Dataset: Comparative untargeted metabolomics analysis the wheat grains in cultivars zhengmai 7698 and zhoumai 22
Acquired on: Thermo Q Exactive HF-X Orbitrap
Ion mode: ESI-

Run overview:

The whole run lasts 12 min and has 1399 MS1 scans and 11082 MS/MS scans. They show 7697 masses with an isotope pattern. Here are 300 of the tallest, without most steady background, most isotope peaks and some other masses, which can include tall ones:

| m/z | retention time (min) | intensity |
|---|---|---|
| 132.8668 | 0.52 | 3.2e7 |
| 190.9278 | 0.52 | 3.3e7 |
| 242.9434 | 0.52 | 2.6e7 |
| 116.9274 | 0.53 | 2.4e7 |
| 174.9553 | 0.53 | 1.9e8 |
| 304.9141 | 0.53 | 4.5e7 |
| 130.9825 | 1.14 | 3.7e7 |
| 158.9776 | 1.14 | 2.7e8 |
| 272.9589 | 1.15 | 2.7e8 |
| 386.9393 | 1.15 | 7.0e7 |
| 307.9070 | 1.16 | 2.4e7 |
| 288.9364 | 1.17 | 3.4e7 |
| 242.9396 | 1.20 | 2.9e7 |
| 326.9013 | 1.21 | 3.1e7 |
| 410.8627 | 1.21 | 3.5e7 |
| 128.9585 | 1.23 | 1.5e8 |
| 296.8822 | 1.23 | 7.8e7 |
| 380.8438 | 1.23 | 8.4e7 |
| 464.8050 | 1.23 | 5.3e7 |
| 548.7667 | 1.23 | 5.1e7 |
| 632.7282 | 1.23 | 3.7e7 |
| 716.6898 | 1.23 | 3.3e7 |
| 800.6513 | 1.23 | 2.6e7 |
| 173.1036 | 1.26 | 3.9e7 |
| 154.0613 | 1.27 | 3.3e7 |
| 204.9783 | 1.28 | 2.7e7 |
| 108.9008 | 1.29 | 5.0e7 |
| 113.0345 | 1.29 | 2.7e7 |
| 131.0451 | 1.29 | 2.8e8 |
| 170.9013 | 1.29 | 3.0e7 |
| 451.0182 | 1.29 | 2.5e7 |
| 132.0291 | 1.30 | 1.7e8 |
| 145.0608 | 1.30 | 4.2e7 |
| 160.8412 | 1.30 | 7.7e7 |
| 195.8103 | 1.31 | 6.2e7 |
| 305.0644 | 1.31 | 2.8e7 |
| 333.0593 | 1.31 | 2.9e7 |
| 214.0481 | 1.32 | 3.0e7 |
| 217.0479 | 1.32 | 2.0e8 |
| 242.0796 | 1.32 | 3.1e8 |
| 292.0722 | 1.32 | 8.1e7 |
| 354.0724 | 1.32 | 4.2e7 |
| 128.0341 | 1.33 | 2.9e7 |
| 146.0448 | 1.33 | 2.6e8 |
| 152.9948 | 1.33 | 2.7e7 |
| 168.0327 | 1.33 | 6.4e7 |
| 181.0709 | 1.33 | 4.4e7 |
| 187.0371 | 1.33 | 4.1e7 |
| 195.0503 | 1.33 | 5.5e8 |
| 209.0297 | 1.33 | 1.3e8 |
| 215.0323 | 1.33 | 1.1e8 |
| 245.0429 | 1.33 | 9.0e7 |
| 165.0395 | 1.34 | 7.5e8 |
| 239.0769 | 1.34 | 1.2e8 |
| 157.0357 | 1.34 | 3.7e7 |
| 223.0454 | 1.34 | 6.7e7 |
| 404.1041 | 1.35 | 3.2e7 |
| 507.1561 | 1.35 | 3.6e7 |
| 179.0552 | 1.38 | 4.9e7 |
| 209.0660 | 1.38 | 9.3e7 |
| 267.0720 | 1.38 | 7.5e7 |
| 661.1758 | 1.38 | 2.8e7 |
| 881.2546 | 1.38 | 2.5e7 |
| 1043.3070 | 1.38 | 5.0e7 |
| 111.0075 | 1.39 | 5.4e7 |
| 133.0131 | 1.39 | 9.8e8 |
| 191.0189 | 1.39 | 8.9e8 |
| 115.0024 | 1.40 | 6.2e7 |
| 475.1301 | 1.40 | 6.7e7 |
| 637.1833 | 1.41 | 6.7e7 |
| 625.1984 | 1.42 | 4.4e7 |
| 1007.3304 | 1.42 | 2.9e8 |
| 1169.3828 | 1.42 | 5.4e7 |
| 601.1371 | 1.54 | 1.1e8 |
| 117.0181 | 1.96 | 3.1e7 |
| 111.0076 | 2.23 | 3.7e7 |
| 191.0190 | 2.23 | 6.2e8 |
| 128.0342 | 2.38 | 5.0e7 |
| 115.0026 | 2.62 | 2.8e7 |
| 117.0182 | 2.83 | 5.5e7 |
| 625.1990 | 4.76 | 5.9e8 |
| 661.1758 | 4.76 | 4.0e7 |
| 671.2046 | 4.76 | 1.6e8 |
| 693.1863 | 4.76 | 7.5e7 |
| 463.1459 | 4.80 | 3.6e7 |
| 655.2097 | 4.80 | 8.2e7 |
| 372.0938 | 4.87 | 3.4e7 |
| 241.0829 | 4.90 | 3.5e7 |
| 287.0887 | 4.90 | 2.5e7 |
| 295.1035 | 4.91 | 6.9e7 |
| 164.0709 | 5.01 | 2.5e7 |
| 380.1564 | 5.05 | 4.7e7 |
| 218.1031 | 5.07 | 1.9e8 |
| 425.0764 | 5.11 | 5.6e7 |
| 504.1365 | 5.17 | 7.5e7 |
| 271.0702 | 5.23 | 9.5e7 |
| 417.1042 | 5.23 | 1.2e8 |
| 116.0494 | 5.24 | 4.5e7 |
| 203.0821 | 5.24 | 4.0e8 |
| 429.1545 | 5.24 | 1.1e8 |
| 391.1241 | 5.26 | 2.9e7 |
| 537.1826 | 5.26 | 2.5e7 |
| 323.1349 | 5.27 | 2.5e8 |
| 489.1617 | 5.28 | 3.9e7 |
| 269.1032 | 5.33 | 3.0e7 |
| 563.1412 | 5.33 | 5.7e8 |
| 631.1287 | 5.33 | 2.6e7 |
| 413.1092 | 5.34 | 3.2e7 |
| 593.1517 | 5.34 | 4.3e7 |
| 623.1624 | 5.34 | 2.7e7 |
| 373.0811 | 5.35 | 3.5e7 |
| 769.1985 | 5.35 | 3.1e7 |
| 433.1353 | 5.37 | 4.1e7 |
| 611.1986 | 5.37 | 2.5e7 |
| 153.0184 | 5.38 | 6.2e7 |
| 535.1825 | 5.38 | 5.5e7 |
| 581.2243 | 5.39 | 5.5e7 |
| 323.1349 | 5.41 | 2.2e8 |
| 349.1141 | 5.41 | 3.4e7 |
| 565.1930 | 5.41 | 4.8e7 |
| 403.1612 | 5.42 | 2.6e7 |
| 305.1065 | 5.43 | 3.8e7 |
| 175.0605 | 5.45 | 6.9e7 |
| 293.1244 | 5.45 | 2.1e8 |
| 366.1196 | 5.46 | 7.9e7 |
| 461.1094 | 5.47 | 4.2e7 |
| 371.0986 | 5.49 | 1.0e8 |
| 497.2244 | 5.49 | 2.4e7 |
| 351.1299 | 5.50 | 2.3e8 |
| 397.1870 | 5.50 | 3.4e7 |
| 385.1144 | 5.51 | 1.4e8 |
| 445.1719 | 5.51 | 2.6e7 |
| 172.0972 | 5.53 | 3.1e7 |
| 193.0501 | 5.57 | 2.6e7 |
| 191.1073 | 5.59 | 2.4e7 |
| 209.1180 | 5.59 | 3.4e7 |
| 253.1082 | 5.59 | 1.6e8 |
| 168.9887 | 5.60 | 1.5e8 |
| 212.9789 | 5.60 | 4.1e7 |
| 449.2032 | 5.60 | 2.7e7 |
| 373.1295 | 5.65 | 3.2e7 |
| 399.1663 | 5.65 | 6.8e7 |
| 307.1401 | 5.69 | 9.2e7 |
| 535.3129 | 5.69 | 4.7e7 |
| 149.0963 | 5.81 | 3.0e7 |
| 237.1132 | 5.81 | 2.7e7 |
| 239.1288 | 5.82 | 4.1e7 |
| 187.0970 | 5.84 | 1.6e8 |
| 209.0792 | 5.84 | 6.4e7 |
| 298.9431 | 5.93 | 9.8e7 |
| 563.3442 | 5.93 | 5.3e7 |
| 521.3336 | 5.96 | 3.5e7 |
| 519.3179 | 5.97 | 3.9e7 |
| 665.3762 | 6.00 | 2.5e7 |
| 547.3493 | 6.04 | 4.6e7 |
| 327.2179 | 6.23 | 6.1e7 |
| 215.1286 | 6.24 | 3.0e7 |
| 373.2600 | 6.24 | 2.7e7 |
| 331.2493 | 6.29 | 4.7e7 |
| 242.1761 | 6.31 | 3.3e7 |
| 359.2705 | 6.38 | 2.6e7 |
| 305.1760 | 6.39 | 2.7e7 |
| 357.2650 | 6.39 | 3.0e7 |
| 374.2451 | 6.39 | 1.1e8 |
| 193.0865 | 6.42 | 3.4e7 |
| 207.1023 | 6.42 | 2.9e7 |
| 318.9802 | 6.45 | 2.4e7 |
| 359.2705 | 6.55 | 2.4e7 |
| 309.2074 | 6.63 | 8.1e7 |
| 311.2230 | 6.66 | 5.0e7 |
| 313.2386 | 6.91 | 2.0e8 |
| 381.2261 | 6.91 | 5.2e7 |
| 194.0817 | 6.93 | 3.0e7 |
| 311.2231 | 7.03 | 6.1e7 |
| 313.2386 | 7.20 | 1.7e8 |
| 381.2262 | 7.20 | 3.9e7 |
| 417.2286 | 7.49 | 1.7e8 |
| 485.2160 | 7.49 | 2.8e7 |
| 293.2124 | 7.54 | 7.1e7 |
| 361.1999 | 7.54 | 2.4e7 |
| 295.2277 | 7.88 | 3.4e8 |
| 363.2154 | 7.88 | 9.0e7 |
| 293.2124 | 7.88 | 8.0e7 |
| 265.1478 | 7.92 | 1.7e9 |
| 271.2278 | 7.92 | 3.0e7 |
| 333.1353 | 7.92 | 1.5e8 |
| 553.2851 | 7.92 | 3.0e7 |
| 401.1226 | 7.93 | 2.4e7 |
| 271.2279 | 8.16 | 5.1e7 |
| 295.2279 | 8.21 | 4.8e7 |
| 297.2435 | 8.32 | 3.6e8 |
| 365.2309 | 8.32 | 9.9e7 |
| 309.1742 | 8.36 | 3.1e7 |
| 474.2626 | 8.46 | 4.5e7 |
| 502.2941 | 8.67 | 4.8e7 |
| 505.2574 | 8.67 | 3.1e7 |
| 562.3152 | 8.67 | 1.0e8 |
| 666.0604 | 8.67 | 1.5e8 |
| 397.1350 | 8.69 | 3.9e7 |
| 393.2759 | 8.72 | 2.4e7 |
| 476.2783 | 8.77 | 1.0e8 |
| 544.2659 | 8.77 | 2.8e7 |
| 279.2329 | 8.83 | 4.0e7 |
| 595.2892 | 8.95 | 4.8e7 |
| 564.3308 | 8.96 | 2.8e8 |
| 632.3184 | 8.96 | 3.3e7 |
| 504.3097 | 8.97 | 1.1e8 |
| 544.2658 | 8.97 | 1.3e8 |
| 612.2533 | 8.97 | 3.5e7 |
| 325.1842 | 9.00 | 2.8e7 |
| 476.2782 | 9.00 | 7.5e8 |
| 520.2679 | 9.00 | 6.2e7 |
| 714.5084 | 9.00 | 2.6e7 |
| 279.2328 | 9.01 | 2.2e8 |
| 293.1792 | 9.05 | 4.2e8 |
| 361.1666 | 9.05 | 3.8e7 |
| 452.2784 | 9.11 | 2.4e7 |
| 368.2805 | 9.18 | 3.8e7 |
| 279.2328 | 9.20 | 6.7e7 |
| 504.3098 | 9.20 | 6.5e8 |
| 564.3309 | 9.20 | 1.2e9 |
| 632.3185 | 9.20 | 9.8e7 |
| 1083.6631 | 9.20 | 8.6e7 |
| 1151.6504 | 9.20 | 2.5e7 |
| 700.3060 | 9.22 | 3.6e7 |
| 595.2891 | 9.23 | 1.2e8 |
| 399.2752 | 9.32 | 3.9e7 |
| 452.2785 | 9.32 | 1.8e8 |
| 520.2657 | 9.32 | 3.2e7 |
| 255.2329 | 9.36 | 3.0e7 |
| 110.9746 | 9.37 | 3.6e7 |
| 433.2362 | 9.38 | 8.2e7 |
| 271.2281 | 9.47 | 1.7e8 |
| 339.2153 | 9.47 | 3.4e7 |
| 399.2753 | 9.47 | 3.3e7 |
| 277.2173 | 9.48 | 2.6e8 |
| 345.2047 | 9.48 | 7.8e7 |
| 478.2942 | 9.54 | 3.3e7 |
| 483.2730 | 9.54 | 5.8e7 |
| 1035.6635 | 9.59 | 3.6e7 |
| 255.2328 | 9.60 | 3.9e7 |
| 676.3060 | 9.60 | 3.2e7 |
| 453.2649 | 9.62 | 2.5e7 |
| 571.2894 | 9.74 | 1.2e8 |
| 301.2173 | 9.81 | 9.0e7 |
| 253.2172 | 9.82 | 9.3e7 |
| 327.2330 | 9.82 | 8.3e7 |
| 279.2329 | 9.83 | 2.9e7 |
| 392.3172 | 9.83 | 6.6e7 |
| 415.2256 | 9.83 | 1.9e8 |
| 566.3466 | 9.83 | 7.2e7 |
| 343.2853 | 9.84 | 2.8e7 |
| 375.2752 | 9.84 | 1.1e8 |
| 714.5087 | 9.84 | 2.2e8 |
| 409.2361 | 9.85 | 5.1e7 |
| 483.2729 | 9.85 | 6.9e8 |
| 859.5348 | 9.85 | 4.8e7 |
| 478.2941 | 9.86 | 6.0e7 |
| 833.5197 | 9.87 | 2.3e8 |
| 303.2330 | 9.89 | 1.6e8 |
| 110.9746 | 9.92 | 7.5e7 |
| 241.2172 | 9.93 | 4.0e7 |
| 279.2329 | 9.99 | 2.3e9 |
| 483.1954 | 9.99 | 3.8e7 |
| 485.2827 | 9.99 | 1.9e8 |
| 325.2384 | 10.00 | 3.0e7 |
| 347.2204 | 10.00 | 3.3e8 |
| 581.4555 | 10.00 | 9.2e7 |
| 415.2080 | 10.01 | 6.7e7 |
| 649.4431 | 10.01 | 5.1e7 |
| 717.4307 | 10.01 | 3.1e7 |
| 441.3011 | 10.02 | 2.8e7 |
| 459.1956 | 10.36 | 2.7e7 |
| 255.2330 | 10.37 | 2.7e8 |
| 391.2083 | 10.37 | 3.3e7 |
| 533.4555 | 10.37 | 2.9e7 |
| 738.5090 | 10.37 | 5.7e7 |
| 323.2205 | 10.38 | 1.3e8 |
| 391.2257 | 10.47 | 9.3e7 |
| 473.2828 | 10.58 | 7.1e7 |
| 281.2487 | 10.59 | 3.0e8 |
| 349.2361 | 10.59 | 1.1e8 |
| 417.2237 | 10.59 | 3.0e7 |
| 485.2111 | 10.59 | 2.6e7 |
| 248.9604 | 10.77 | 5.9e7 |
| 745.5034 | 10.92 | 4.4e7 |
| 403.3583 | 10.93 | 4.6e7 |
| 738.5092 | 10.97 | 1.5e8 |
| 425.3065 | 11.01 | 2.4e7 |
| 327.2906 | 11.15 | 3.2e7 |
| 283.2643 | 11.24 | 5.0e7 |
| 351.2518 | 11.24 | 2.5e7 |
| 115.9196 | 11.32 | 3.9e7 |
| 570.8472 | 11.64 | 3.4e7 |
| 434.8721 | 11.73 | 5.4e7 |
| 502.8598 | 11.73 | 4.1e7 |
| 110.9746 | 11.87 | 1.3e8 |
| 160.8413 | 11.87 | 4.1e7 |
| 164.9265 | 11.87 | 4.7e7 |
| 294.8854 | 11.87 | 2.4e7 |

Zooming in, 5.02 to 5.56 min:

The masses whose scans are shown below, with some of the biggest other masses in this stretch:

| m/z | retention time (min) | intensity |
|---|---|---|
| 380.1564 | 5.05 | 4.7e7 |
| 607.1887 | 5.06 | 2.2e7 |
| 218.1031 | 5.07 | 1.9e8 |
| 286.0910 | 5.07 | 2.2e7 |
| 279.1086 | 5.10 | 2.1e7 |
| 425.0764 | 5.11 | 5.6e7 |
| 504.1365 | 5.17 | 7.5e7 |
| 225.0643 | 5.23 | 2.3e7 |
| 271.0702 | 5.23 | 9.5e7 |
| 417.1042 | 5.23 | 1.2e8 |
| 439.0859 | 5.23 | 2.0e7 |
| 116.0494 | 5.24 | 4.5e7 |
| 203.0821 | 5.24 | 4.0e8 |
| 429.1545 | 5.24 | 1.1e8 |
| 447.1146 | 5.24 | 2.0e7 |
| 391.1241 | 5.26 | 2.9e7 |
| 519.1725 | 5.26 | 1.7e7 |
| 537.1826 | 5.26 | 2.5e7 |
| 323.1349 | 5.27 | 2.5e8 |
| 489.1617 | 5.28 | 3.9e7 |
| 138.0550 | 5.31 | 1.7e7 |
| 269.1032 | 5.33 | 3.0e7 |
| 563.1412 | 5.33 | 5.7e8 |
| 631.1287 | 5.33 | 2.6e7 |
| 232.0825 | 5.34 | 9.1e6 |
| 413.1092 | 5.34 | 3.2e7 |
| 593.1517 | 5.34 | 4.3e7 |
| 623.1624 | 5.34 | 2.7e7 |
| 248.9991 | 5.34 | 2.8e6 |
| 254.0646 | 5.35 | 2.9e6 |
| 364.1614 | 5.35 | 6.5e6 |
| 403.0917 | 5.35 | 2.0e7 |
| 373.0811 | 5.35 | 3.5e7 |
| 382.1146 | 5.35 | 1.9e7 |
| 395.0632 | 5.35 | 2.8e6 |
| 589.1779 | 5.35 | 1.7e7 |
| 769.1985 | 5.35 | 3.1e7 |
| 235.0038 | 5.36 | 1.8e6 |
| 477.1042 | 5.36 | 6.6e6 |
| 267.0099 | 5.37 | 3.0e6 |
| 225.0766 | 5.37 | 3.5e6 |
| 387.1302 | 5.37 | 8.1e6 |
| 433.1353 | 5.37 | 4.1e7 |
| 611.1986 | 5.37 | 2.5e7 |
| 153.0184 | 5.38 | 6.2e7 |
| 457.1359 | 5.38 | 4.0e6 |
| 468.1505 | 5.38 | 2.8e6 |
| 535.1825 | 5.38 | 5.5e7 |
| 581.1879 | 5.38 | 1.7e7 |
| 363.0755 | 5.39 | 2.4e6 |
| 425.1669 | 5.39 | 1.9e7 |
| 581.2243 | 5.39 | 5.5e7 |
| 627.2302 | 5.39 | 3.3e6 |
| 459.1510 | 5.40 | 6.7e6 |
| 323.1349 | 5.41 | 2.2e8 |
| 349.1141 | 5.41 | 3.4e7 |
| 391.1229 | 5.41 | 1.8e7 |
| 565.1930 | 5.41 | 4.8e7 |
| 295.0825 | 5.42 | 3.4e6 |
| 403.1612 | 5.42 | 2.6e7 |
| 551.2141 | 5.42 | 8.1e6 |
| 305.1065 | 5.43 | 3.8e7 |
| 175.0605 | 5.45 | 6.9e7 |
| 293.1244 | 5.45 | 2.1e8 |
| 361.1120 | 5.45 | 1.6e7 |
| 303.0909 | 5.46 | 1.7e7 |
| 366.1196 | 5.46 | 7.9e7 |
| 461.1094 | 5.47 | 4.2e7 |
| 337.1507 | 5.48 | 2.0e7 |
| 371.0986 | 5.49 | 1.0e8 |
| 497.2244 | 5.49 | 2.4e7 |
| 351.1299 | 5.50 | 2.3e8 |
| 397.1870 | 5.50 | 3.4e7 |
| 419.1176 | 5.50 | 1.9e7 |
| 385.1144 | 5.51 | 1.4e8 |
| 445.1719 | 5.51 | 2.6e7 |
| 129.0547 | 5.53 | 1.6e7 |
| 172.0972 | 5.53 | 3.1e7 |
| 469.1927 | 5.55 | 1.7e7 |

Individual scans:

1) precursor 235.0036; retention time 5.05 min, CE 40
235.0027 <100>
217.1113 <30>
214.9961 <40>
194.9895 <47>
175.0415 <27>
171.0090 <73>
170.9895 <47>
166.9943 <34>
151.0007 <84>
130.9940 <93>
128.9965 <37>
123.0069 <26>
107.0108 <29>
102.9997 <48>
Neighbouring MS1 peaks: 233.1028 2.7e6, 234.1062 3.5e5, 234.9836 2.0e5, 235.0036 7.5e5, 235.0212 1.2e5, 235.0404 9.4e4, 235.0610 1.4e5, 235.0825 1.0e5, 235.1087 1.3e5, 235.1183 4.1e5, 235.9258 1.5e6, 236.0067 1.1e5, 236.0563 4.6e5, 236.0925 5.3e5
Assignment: Neutral losses: HF to 214.9961. No formula scored well. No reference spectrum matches. The spectrum may be mixed.

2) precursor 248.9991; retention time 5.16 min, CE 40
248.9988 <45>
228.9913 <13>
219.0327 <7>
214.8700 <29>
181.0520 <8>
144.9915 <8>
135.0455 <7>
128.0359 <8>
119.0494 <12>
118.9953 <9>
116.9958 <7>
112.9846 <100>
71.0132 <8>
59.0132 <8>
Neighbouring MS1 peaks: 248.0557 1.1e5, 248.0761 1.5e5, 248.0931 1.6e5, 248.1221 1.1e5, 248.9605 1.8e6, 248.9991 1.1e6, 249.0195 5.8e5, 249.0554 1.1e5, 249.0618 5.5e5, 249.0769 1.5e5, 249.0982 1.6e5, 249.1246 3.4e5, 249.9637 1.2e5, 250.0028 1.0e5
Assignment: No formula scored well. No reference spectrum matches. The spectrum may be mixed.

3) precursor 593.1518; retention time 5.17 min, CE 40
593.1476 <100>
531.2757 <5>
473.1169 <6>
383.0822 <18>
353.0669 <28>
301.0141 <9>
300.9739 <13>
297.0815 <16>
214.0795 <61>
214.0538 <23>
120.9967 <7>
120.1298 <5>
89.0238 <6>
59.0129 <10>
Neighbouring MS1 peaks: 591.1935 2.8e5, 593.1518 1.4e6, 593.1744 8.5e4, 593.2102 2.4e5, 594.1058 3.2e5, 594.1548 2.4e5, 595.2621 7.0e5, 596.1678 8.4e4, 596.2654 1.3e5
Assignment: The ion is C27H29O15-. A better scan would help confirm this.

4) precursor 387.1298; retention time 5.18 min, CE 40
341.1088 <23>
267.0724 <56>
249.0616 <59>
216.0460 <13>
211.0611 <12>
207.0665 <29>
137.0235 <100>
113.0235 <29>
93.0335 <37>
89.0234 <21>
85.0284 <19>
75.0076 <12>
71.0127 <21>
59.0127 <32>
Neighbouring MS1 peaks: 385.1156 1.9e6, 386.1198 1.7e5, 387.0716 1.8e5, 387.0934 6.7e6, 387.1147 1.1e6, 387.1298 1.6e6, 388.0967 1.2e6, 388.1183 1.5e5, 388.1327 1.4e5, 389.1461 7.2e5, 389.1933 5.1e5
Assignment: Likely formula C17H24O10 ([M-H]-, ion C17H23O10-). The spectrum may be mixed.
Assigned peaks: 59.0127 C2H3O2- | 71.0127 C3H3O2- | 75.0076 C2H3O3- | 85.0284 C4H5O2- | 89.0234 C3H5O3- | 93.0335 C6H5O- | 113.0235 C5H5O3- | 137.0235 C7H5O3-

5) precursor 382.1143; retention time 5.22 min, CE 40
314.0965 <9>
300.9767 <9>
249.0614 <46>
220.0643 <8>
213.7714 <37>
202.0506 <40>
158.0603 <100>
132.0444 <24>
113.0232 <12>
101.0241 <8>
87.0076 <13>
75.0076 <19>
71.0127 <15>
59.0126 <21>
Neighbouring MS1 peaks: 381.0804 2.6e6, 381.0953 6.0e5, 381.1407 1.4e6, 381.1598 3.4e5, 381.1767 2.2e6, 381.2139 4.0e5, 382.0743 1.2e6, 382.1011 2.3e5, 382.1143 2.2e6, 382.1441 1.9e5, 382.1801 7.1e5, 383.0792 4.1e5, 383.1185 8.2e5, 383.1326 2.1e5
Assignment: Neutral losses: C6H12O6 to 202.0506. No formula scored well. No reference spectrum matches. The spectrum may be mixed.

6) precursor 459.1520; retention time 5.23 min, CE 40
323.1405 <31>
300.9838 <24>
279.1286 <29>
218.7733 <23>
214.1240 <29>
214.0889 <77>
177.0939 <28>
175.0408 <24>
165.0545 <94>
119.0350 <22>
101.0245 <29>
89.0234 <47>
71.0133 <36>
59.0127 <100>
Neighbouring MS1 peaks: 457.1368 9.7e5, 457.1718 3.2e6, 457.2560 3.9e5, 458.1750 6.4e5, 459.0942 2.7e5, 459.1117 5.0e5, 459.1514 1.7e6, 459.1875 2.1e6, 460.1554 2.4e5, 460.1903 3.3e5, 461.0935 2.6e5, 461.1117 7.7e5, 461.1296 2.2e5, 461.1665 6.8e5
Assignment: Best ion formula, uncertain: C20H27O12-. The spectrum may be mixed.

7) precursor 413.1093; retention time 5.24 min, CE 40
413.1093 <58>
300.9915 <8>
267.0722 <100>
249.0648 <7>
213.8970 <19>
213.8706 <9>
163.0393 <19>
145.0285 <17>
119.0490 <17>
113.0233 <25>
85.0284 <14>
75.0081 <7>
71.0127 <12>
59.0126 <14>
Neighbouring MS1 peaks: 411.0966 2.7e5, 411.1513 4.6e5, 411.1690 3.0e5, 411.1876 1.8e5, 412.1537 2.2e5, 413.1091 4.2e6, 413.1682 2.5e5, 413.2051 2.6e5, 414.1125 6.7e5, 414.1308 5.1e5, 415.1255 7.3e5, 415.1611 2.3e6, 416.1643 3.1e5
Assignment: No formula scored well. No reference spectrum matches.

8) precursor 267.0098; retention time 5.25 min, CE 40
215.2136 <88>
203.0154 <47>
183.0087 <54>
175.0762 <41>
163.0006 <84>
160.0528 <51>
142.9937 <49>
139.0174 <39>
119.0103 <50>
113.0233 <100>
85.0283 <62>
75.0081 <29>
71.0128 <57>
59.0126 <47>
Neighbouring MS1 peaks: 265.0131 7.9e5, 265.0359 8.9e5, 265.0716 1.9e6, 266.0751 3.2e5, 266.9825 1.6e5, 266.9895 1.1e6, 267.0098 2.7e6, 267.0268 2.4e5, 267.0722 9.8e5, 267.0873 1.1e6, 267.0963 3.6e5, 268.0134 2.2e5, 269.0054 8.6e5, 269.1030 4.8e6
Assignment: No formula scored well. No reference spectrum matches. The spectrum may be mixed.

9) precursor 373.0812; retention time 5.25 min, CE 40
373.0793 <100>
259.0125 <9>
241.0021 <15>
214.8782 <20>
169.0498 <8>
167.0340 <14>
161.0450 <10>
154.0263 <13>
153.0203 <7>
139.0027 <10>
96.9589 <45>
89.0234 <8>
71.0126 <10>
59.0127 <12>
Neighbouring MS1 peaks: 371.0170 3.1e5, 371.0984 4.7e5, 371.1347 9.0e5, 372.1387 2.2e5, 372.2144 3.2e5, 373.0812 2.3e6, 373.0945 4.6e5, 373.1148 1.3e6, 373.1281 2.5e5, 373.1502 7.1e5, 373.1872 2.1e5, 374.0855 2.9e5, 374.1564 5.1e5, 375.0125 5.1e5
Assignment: Best ion formula, uncertain: C12H21O11S-. The spectrum may be mixed.
Assigned peaks: 59.0127 C2H3O2- | 71.0126 C3H3O2- | 89.0234 C3H5O3- | 96.9589 HO4S- | 154.0263 C7H6O4-• | 161.0450 C6H9O5- | 167.0340 C8H7O4- | 169.0498 C8H9O4- | 373.0793 precursor

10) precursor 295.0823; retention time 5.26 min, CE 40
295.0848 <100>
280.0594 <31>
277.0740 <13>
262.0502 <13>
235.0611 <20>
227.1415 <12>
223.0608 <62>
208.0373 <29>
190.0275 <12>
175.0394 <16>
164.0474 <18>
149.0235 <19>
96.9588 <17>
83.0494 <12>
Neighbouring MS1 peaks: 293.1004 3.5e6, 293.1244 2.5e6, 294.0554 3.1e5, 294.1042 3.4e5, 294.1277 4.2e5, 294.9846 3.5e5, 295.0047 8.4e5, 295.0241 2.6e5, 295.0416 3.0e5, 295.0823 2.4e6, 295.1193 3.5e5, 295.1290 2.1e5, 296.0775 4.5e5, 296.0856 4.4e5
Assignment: Neutral losses: C6H10O4 to 149.0235. No formula scored well. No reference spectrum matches.

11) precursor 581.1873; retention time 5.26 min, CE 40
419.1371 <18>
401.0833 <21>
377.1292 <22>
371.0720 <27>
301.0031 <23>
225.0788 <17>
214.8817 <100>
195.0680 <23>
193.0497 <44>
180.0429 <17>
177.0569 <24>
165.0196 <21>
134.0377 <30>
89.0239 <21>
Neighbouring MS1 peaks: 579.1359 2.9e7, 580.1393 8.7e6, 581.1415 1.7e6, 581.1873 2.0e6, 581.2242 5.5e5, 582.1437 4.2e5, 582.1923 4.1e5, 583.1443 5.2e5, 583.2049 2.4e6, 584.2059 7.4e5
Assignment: The ion is C27H33O14-. A better scan would help confirm this. The spectrum may be mixed.

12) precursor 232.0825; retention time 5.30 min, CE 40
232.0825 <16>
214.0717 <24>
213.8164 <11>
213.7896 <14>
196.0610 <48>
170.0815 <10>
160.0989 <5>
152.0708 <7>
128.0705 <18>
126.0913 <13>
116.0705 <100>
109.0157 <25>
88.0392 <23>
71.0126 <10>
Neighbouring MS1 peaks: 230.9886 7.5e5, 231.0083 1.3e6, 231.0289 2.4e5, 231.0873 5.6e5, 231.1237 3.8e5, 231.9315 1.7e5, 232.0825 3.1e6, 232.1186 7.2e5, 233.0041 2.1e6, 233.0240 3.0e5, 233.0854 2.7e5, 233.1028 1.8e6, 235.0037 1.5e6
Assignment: Likely CC(C)C(NC(=O)C(O)CC(=O)O)C(=O)O (C9H15NO6, [M-H]-). Class: Carboxylic acids and derivatives.
Chance of each structure for C9H15NO6 [M-H]-: CC(C)C(NC(=O)C(O)CC(=O)O)C(=O)O, p=0.73 | other, p=0.27
Assigned peaks: 71.0126 C3H3O2- | 88.0392 C3H6NO2- | 109.0157 C5H3NO2-• | 116.0705 C5H10NO2- from *NC(C(=O)O)C(C)C | 126.0913 C7H12NO- | 128.0705 C6H10NO2- | 152.0708 C8H10NO2- loss of CH4O4 | 170.0815 C8H12NO3- loss of CH2O3 | 196.0610 C9H10NO4- loss of 2 H2O | 214.0717 C9H12NO5- loss of H2O | 232.0825 precursor

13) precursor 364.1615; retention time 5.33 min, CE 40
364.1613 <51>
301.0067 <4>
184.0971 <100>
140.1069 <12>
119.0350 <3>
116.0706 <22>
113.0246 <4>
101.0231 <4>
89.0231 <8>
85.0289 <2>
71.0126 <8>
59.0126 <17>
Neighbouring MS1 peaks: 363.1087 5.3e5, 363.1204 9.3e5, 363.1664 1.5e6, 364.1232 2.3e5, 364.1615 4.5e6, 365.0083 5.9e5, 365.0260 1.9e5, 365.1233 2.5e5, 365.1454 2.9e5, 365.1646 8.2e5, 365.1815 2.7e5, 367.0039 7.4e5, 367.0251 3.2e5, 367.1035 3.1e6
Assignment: Neutral losses: C6H12O6 to 184.0971. No formula scored well. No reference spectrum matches.

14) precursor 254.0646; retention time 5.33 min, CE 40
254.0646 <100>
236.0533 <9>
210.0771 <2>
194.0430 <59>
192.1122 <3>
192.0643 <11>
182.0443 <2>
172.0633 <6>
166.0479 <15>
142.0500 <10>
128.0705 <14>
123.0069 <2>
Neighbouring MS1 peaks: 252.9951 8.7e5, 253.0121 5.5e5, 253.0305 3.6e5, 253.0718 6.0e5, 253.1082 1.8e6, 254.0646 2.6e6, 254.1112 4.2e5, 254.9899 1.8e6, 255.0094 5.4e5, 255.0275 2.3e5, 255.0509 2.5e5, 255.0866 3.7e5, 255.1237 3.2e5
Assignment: Elutes with scan 12, and together they fit one molecule, C9H15NO6, as [M-H]- there and [M+Na-2H]- here. Going by this scan only: Neutral losses: H2O to 236.0533, C2H4O2 to 194.0430. No formula scored well. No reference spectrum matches.

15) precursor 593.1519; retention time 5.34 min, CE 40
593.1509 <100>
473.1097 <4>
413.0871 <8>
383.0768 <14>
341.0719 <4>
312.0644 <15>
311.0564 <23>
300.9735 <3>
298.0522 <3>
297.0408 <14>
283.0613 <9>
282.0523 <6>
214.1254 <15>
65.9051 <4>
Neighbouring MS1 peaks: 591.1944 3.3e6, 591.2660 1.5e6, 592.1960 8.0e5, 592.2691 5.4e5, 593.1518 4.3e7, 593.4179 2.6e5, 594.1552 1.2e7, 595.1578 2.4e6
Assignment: The ion is C27H29O15-.

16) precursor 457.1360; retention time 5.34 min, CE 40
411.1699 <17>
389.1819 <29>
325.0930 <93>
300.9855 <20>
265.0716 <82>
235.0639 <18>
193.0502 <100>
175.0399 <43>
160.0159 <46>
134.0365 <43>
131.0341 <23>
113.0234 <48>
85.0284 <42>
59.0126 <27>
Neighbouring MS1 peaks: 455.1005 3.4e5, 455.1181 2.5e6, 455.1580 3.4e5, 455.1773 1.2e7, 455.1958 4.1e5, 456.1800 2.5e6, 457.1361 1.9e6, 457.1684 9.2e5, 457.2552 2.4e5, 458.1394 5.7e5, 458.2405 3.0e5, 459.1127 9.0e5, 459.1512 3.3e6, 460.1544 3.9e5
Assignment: Best ion formula, uncertain: C20H25O12-.
Assigned peaks: 59.0126 C2H3O2- | 85.0284 C4H5O2- | 113.0234 C5H5O3- | 131.0341 C5H7O4- | 134.0365 C8H6O2-• | 175.0399 C10H7O3- | 193.0502 C10H9O4-

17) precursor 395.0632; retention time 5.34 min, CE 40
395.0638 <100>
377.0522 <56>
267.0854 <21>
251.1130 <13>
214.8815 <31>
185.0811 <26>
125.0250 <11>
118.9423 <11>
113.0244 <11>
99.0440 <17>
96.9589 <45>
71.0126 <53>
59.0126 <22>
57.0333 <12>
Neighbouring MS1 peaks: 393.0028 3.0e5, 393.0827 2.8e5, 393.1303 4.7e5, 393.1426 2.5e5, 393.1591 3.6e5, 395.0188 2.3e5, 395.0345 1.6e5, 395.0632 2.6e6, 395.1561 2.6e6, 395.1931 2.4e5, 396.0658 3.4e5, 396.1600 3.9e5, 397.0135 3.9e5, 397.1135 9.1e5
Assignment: Best ion formula, uncertain: C14H19O11S-. The spectrum may be mixed.
Assigned peaks: 57.0333 C3H5O- | 59.0126 C2H3O2- | 71.0126 C3H3O2- | 96.9589 HO4S- | 99.0440 C5H7O2- | 113.0244 C5H5O3- | 185.0811 C9H13O4- | 267.0854 C13H15O6- | 377.0522 C14H17O10S- loss of H2O | 395.0638 precursor

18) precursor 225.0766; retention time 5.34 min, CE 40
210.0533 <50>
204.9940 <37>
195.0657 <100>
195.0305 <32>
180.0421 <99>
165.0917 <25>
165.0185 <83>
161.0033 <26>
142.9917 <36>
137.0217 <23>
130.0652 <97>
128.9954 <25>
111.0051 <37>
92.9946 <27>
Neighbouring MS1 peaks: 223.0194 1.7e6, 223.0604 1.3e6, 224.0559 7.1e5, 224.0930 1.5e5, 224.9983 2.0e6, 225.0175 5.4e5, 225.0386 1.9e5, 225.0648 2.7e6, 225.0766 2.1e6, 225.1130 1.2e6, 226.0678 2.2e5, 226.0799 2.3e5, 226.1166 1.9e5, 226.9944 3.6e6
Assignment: Neutral losses: CH2O to 195.0657. No formula scored well. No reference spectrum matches. The spectrum may be mixed.

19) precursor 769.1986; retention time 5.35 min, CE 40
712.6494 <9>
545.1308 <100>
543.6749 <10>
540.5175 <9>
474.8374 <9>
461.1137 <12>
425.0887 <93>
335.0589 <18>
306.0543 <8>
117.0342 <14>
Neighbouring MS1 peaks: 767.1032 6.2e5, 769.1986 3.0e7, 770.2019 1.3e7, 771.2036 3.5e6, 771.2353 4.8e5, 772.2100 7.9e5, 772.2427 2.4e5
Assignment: Best ion formula, uncertain: C37H37O18-. A better scan would help confirm this.

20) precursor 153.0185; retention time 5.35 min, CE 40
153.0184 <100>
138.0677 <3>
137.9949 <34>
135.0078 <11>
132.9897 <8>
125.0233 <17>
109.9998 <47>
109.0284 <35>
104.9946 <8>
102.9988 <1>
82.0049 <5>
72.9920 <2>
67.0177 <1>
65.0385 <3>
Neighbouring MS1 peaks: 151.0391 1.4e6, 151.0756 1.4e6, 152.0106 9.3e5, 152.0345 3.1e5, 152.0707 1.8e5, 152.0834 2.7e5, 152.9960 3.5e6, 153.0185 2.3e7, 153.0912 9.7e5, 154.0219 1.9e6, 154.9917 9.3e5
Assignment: Likely formula C7H6O4 ([M-H]-, ion C7H5O4-).
Chance of each structure for C7H6O4 [M-H]-: neopatulin, O=C1C=C2COC(O)C=C2O1, p=0.09 | 2-methoxy-7,8-dioxabicyclo[4.2.0]octa-1(6),2,4-trien-3-ol, COc1c(O)ccc2ooc12, p=0.06 | 3,4,5-trihydroxycyclohepta-2,4,6-trien-1-one, O=c1ccc(O)c(O)c(O)c1, p=0.04 | other, p=0.81
Assigned peaks: 65.0385 C5H5- loss of C2O4 | 72.9920 C2HO3- loss of C5H4O | 109.0284 C6H5O2- loss of CO2 | 125.0233 C6H5O3- loss of CO | 153.0184 precursor

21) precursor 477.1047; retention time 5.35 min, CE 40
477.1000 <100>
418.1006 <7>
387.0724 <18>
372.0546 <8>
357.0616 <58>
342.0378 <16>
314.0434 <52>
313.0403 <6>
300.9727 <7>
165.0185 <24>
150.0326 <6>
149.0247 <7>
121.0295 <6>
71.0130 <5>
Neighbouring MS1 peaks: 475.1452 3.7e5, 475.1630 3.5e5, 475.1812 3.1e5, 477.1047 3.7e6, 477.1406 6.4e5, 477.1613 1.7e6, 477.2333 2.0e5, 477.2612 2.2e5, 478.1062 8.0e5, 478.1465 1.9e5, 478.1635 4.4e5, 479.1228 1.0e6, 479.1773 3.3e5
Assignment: The ion is C22H21O12-.

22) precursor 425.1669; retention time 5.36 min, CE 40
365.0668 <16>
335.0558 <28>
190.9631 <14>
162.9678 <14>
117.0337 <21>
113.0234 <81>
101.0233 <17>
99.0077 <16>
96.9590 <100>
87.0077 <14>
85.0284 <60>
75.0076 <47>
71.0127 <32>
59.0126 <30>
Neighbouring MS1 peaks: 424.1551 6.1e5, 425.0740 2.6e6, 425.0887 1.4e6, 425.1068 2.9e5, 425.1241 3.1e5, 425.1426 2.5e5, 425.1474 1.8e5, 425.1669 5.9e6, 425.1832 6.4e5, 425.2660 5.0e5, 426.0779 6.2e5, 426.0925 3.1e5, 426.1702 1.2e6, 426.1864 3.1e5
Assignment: No formula scored well. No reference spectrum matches. The spectrum may be mixed.

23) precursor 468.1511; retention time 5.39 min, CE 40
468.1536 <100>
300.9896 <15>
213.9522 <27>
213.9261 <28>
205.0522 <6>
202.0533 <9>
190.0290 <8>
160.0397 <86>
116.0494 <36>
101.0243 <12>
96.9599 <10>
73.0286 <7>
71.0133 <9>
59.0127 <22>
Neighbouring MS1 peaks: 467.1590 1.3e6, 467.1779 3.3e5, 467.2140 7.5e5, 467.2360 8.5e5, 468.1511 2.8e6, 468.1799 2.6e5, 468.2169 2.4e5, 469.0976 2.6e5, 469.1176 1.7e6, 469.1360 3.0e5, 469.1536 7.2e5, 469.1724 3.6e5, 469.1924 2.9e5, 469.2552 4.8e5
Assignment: No formula scored well. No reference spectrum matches.

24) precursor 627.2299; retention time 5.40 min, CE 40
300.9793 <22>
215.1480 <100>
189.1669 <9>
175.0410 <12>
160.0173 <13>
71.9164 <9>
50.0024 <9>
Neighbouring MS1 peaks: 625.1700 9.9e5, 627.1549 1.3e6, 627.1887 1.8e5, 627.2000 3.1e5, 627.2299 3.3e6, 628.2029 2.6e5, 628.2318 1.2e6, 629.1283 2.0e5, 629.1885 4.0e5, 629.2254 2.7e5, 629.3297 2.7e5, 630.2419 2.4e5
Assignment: The ion is C29H39O15-. This ion alone may not settle the call. Some main peaks are unassigned, so the spectrum may be mixed.

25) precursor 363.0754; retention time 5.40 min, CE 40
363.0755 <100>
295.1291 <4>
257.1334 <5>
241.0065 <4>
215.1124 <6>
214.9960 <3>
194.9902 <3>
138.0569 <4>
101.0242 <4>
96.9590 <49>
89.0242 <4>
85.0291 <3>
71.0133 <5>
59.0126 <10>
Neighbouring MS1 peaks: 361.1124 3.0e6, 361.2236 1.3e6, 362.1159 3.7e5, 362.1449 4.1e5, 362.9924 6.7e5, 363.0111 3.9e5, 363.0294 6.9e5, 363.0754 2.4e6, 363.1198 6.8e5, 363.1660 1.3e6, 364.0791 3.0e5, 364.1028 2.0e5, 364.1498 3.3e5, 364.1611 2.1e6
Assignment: Best ion formula, uncertain: C14H19O9S-. The call may need more than this one scan. The spectrum may be mixed.
Assigned peaks: 59.0126 C2H3O2- | 71.0133 C3H3O2- | 85.0291 C4H5O2- | 89.0242 C3H5O3- | 96.9590 HO4S- | 101.0242 C4H5O3- | 363.0755 precursor

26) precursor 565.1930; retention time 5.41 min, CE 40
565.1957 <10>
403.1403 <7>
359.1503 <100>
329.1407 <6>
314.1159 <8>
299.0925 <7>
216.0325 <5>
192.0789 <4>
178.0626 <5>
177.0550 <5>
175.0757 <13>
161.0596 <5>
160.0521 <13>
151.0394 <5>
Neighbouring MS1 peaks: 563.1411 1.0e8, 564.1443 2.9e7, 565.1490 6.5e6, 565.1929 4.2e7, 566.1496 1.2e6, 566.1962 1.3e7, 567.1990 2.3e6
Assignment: Likely formula C27H34O13 ([M-H]-, ion C27H33O13-).

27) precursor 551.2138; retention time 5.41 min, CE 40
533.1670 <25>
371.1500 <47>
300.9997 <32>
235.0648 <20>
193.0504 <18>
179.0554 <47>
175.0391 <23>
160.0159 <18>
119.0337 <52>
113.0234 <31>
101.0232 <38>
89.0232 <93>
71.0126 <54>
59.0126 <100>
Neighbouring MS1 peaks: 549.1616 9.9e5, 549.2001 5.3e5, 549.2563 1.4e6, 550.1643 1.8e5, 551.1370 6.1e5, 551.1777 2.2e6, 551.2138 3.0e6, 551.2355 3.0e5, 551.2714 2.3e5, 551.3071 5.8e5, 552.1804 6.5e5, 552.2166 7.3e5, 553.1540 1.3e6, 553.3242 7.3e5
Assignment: Best ion formula, uncertain: C27H35O12-. This ion alone may not settle the call. The spectrum may be mixed.
Assigned peaks: 59.0126 C2H3O2- | 71.0126 C3H3O2- | 89.0232 C3H5O3- | 101.0232 C4H5O3- | 113.0234 C5H5O3- | 119.0337 C4H7O4- | 175.0391 C10H7O3- | 179.0554 C6H11O6- | 193.0504 C10H9O4-

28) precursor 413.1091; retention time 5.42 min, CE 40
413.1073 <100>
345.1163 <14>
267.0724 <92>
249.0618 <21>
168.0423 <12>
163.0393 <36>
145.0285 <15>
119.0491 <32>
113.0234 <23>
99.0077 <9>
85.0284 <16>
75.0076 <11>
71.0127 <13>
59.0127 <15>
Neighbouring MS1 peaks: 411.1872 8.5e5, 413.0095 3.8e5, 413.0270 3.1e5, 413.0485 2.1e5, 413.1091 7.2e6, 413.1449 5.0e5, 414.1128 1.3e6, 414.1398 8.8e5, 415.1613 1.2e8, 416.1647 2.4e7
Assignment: The ion is C18H21O11-.
Assigned peaks: 59.0127 C2H3O2- | 71.0127 C3H3O2- | 75.0076 C2H3O3- | 85.0284 C4H5O2- | 99.0077 C4H3O3- | 113.0234 C5H5O3- | 119.0491 C8H7O- | 145.0285 C9H5O2- | 163.0393 C9H7O3- | 168.0423 C8H8O4-• | 413.1073 precursor

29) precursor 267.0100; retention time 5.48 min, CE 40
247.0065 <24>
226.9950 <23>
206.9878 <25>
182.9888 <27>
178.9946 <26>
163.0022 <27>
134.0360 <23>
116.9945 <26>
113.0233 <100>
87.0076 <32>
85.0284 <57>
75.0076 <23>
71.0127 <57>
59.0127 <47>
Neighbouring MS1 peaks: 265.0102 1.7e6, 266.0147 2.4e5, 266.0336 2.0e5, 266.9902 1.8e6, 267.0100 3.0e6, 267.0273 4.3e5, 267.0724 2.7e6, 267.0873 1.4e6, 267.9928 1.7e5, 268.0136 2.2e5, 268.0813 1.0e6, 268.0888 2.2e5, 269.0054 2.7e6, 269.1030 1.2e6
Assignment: No formula scored well. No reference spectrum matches. The spectrum may be mixed.

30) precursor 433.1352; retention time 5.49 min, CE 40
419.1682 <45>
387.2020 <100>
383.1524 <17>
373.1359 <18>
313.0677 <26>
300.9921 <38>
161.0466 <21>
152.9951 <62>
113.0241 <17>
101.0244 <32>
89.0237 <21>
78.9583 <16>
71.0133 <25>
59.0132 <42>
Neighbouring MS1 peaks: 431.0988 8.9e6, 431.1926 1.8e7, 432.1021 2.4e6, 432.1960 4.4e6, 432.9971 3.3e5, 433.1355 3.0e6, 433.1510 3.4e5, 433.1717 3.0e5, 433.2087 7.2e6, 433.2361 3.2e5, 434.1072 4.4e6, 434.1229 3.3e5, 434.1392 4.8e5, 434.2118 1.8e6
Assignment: This mass peaks at the same time as that of scan 4, and the two masses fit one molecule, C17H24O10, as [M-H]- there and [M+HCOO]- here. So this ion is probably C18H25O12-.

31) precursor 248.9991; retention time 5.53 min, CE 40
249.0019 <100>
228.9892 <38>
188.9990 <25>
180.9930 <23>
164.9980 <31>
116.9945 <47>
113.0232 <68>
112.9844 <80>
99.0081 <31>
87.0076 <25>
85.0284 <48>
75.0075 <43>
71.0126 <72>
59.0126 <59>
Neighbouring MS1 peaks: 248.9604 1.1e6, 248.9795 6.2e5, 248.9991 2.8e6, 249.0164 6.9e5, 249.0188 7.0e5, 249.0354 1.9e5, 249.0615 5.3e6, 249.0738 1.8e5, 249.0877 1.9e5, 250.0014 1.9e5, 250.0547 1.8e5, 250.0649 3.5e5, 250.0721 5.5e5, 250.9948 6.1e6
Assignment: No formula scored well. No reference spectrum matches. The spectrum may be mixed.

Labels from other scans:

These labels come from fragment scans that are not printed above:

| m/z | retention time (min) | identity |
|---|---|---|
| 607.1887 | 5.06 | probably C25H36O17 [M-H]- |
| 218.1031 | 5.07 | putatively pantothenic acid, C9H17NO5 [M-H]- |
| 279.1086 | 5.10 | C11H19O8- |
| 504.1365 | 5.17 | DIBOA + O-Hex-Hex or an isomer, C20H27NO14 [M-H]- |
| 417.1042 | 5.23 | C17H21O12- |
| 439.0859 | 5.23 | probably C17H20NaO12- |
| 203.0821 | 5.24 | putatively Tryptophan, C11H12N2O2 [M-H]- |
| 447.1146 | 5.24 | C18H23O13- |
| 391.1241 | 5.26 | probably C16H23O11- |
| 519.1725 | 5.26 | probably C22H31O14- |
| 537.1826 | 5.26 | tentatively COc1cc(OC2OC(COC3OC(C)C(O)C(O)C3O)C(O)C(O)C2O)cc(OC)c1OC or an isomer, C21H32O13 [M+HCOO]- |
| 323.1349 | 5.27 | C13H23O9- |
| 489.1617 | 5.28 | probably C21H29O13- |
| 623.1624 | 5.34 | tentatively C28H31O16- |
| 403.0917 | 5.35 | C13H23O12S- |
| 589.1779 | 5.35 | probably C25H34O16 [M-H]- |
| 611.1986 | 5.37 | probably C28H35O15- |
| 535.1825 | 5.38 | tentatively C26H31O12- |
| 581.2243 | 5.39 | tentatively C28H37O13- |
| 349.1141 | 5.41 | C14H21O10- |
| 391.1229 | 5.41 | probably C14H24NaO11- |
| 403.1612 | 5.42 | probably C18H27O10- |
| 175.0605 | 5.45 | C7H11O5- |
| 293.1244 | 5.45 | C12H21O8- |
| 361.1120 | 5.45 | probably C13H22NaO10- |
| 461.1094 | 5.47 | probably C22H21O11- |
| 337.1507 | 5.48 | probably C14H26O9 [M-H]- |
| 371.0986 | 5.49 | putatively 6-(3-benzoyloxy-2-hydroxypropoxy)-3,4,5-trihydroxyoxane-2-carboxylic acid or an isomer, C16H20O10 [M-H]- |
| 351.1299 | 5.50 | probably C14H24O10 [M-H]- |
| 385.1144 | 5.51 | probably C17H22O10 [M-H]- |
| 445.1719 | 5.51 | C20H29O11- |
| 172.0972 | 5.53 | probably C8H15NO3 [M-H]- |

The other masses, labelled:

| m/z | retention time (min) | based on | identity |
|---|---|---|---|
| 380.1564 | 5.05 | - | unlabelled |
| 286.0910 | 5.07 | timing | probably [M-H+HCOONa]- of the molecule that gives 218.1031 (putatively pantothenic acid) |
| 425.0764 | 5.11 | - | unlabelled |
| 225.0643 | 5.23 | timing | probably [M+Na-2H]- of the molecule that gives 203.0821 (putatively Tryptophan) |
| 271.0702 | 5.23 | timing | probably [M-H+HCOONa]- of the molecule that gives 203.0821 (putatively Tryptophan) |
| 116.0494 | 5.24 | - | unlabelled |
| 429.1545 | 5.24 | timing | probably [2M+Na-2H]- of the molecule that gives 203.0821 (putatively Tryptophan) |
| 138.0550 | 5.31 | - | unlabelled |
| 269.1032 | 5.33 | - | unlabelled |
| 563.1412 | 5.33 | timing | probably [M-H]- of the molecule that gives 623.1624 (tentatively C26H28O14) |
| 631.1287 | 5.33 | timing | probably [M-H+HCOONa]- of the molecule that gives 623.1624 (tentatively C26H28O14) |
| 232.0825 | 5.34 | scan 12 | likely CC(C)C(NC(=O)C(O)CC(=O)O)C(=O)O, C9H15NO6 [M-H]- |
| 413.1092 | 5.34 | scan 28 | C18H21O11- |
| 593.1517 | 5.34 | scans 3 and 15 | probably C27H29O15- |
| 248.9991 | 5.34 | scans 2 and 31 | unlabelled |
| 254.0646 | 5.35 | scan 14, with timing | probably [M+Na-2H]- of the molecule that gives 232.0825 (likely CC(C)C(NC(=O)C(O)CC(=O)O)C(=O)O) |
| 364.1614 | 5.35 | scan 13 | unlabelled |
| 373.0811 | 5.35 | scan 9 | tentatively C12H21O11S- (the spectrum may be mixed) |
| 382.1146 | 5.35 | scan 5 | unlabelled |
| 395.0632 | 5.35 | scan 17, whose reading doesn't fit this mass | unlabelled |
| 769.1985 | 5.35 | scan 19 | tentatively C37H37O18- |
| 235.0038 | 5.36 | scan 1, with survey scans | probably an isotope peak of 233.0038 |
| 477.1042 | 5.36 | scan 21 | probably C22H21O12- |
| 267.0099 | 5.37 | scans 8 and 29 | unlabelled |
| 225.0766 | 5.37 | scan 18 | unlabelled |
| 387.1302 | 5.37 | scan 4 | probably C17H24O10 [M-H]- (the spectrum may be mixed) |
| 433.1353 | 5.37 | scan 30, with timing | probably [M+HCOO]- of the molecule that gives 387.1302 (C17H24O10) |
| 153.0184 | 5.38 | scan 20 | probably C7H6O4 [M-H]- |
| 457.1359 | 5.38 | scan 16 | tentatively C20H25O12- |
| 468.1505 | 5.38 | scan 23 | unlabelled |
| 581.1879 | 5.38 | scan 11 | probably C27H33O14- (the spectrum may be mixed) |
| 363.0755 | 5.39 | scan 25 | tentatively C14H19O9S- (the spectrum may be mixed) |
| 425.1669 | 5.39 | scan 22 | unlabelled |
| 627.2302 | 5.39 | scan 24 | probably C29H39O15- (the spectrum may be mixed) |
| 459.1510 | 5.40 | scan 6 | tentatively C20H27O12- (the spectrum may be mixed) |
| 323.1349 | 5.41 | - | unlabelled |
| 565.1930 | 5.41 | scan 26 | probably C27H34O13 [M-H]- |
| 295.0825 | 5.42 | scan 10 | unlabelled |
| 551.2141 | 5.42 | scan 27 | tentatively C27H35O12- (the spectrum may be mixed) |
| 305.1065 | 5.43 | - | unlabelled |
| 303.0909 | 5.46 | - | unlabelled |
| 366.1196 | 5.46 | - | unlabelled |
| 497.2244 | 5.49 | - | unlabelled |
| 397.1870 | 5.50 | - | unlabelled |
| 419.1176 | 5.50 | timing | probably [M-H+HCOONa]- of the molecule that gives 351.1299 (C14H24O10) |
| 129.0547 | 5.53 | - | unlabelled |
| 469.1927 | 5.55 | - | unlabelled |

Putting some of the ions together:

- At 5.07 min, 2 masses probably come from one molecule, putatively pantothenic acid (C9H17NO5): 218.1031 [M-H]- and 286.0910 [M-H+HCOONa]-.
- At 5.24 min, 4 masses probably come from one molecule, putatively Tryptophan (C11H12N2O2): 203.0821 [M-H]-, 225.0643 [M+Na-2H]-, 271.0702 [M-H+HCOONa]- and 429.1545 [2M+Na-2H]-.
- At 5.34 min, 2 masses probably come from one molecule, likely CC(C)C(NC(=O)C(O)CC(=O)O)C(=O)O (C9H15NO6): 232.0825 [M-H]- and 254.0646 [M+Na-2H]-.
- At 5.34 min, 3 masses probably come from one molecule, C26H28O14: 623.1624 [M+CH3COO]-, 563.1412 [M-H]- and 631.1287 [M-H+HCOONa]-.
- At 5.37 min, 2 masses probably come from one molecule, C17H24O10: 387.1302 [M-H]- and 433.1353 [M+HCOO]-.
- At 5.50 min, 2 masses probably come from one molecule, C14H24O10: 351.1299 [M-H]- and 419.1176 [M-H+HCOONa]-.